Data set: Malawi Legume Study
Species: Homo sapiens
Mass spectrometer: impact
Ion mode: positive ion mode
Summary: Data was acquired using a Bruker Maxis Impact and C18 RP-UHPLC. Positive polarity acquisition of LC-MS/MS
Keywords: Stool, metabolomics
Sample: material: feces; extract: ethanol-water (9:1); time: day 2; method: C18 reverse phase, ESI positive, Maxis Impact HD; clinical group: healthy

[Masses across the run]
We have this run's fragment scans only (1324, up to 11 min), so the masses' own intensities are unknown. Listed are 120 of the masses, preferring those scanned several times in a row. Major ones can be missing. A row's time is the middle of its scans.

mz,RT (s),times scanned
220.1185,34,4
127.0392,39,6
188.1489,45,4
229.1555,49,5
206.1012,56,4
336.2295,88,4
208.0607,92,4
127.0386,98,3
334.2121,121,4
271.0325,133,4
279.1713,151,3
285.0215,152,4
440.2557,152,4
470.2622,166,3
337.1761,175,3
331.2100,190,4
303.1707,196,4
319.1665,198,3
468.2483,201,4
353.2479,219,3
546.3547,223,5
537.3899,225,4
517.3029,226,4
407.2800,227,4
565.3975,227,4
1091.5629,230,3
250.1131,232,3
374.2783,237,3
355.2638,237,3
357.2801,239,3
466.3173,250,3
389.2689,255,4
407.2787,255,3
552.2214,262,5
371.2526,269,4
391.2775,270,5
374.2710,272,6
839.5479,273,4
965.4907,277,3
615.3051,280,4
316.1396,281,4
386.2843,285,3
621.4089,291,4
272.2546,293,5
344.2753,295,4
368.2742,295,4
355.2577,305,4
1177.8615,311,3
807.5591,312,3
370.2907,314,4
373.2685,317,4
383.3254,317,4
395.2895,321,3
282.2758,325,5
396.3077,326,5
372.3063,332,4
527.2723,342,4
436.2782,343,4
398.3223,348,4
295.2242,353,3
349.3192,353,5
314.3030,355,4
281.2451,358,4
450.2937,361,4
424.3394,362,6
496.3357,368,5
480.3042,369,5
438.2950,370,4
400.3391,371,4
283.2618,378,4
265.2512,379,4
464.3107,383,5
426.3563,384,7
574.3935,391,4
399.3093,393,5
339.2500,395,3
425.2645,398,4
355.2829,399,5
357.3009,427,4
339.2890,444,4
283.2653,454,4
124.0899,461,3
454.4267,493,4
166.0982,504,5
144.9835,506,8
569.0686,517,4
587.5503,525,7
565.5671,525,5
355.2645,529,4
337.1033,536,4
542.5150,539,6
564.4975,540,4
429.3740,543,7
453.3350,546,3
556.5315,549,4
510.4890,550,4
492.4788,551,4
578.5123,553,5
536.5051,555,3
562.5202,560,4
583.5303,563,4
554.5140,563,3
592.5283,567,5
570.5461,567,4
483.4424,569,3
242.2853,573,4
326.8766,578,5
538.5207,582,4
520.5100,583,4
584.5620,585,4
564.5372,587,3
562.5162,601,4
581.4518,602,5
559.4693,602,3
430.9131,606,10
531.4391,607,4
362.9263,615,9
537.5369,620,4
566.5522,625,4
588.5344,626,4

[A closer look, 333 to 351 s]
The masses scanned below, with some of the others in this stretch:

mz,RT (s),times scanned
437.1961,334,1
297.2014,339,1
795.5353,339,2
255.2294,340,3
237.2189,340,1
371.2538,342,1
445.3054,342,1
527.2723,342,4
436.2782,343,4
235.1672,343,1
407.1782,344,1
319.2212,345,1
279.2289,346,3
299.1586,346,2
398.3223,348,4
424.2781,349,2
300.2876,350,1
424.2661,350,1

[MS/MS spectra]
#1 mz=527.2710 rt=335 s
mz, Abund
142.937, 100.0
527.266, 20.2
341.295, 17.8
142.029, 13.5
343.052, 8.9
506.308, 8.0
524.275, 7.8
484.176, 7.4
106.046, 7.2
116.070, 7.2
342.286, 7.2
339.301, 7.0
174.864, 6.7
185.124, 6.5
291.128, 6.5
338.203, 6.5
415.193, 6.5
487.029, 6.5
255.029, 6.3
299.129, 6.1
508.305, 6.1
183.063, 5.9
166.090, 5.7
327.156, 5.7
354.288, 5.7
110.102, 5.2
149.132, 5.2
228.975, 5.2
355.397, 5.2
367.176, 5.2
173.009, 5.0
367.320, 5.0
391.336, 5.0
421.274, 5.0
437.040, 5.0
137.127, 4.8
By mass alone: 149.132 C11H17+, 116.070 C5H10NO2+.

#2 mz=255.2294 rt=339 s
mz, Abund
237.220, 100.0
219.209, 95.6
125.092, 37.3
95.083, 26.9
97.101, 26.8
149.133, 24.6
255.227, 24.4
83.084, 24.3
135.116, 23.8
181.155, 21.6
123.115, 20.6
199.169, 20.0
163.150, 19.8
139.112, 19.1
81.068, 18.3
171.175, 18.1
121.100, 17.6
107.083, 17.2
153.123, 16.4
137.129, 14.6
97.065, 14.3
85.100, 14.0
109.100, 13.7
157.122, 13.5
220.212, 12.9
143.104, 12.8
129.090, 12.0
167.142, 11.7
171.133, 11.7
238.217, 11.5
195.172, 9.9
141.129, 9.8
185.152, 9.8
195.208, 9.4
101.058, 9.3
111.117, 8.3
Losses from the precursor: H2O to 237.220, 2 H2O to 219.209. By mass alone: 85.100 C6H13+.

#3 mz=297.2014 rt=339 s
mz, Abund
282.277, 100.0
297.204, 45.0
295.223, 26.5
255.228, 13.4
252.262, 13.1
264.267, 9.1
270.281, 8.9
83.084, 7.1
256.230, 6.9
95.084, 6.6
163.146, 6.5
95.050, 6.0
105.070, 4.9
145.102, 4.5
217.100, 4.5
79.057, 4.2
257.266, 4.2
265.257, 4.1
Tentative composition C15H30NaO4+. This ion alone may not settle the call. Some main peaks are unassigned, so the spectrum may be mixed.

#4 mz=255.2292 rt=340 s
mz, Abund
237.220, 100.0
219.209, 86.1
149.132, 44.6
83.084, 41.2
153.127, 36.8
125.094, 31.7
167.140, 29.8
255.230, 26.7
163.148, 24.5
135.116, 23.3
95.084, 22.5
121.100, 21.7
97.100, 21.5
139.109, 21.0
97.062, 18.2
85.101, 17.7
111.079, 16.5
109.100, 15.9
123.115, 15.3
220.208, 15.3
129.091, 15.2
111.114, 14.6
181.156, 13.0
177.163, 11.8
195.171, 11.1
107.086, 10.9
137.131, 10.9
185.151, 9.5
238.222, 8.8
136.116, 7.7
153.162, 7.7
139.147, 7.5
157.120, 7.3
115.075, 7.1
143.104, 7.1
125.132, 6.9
Losses from the precursor: 2 H2O to 219.209. By mass alone: 97.100 C7H13+.

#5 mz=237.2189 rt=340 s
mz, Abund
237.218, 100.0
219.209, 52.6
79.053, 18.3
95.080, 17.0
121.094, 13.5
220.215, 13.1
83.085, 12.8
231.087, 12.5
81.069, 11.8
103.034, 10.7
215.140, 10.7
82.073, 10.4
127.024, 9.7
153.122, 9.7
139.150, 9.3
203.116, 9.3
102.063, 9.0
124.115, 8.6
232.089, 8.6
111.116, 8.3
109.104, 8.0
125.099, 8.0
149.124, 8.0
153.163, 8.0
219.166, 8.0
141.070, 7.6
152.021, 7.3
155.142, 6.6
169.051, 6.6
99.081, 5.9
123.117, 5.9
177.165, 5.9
Losses from the precursor: H2O to 219.209. By mass alone: 111.116 C8H15+, 83.085 C6H11+.

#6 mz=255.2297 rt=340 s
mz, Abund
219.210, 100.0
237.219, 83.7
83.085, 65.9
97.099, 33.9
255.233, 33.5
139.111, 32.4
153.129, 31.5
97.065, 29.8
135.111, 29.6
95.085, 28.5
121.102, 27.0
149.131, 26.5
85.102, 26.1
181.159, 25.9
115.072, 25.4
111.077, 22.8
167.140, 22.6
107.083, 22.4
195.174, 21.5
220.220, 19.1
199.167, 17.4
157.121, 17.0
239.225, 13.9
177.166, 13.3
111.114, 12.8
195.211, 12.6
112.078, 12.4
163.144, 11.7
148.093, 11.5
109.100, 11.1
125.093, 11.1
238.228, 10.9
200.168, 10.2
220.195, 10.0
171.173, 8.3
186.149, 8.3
Ion formula C16H31O2+; adduct and structure open. This scan alone may not settle the call.
Fragment ions:
  255.233: C16H31O2+ precursor
  219.210: C16H27+
  195.211: C14H27+
  195.174: C13H23O+
  181.159: C12H21O+
  153.129: C10H17O+
  139.111: C9H15O+
  121.102: C9H13+
  109.100: C8H13+
  97.065: C6H9O+
  95.085: C7H11+
  85.102: C6H13+
  83.085: C6H11+

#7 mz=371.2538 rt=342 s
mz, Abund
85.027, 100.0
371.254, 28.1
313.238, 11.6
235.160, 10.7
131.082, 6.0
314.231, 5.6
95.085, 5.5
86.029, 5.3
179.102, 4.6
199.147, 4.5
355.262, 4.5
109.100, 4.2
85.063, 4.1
Tentative formulas, best first: C19H35N2O5+, score 0.27.

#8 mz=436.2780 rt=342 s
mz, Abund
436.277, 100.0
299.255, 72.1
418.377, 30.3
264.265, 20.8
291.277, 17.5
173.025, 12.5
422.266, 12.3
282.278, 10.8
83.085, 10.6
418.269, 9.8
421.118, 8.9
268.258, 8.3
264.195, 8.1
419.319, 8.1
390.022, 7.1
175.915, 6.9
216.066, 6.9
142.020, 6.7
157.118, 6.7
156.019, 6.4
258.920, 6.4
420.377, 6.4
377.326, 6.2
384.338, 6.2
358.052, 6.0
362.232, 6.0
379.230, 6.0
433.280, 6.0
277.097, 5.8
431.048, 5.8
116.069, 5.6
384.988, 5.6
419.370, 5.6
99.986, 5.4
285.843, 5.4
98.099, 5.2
Losses from the precursor: H2O to 418.269. By mass alone: 83.085 C6H11+.

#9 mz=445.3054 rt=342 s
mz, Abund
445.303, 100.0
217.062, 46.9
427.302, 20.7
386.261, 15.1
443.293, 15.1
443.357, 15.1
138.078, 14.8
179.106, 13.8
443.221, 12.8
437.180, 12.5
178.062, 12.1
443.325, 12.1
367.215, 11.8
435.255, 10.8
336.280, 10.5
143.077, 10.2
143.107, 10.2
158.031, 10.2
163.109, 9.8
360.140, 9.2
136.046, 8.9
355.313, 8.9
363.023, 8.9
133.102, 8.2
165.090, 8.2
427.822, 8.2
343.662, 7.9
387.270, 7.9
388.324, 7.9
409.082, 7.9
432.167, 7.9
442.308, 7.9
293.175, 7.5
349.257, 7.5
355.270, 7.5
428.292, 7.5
By mass alone: 143.107 C8H15O2+, 133.102 C10H13+.

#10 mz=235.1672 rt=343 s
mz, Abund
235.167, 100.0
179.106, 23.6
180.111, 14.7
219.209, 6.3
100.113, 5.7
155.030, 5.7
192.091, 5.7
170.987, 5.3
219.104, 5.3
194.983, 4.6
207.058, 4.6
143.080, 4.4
Losses from the precursor: C4H8 to 179.106. By mass alone: 100.113 C6H14N+.

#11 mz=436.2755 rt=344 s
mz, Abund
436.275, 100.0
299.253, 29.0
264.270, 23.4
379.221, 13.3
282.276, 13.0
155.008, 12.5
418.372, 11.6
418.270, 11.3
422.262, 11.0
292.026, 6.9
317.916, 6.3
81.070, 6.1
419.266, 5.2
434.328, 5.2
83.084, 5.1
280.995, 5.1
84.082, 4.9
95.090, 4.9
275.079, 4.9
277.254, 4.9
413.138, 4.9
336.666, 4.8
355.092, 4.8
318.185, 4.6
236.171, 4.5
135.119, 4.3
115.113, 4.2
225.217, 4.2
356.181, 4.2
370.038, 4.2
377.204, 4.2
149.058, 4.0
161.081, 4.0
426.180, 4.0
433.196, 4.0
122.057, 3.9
Losses from the precursor: C3H9N to 377.204. By mass alone: 84.082 C5H10N+, 83.084 C6H11+, 81.070 C6H9+. Commonly read as 84.082 (lysine or pipecolate immonium), though other structures fit.

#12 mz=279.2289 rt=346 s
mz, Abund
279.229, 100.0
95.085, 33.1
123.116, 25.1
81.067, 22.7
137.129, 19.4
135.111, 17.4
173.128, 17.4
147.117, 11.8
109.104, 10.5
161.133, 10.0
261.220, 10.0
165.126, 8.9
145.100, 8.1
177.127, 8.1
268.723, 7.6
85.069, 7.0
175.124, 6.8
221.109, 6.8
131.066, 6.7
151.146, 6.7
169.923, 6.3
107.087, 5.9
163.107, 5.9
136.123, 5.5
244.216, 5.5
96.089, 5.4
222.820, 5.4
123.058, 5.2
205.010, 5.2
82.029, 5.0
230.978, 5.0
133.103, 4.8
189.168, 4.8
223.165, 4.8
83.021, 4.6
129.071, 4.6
Tentative composition C16H32NaO2+. This scan alone may not settle the call.

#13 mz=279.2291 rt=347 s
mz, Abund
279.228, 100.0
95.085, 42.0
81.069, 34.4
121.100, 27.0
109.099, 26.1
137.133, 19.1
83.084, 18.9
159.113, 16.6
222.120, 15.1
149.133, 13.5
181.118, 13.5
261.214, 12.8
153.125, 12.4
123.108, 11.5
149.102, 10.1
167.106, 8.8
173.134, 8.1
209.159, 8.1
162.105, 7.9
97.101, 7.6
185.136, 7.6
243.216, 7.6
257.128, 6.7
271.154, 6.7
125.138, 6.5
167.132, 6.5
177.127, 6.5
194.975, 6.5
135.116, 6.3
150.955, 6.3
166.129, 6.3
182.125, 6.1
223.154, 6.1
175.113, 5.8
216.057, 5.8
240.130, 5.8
Tentative composition C16H32NaO2+. This scan alone may not settle the call.

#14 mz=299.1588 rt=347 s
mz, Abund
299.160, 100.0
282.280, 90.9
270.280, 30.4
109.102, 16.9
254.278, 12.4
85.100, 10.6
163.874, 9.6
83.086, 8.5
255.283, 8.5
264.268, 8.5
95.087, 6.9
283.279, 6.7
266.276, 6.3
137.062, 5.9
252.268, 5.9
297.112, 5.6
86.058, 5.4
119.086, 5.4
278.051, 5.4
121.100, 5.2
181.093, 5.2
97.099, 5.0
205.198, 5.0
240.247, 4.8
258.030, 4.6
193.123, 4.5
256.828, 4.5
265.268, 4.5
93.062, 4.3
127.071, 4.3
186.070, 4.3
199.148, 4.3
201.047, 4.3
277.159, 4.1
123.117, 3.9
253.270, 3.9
By mass alone: 119.086 C9H11+, 109.102 C8H13+, 95.087 C7H11+, 83.086 C6H11+.

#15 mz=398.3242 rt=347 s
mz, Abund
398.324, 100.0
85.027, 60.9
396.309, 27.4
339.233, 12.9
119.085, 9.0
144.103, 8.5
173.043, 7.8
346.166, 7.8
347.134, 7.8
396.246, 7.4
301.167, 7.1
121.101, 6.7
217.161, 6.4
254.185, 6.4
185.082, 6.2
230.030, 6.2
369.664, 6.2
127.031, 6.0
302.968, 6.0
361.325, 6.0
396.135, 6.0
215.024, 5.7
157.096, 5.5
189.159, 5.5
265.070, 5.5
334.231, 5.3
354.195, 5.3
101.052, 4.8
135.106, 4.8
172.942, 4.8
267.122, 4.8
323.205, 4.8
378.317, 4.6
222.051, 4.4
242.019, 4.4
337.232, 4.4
Tentative composition C23H44NO4+. This scan alone may not settle the call.

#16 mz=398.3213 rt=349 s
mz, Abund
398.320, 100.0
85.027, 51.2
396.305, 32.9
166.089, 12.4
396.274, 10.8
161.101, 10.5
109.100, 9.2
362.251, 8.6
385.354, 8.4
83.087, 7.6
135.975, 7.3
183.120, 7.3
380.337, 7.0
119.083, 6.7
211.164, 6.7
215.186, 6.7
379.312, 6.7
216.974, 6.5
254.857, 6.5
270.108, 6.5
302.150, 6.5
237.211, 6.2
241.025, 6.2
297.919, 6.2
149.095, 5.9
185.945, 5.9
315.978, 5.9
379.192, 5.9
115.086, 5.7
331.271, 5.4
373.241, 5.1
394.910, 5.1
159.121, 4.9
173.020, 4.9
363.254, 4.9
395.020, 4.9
By mass alone: 115.086 C5H11N2O+.

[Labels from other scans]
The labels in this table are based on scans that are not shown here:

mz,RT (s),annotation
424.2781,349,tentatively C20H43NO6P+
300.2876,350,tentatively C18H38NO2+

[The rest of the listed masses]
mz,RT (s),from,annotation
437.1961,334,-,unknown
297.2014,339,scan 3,tentatively C15H30NaO4+ (the spectrum may be mixed)
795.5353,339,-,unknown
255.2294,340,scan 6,probably C16H31O2+
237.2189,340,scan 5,unknown
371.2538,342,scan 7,unknown
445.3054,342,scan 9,unknown
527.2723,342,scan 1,unknown
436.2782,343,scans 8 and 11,unknown
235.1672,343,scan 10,unknown
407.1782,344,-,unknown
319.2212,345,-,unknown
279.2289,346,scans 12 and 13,tentatively C16H32NaO2+
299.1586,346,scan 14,unknown
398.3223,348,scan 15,tentatively C23H44NO4+
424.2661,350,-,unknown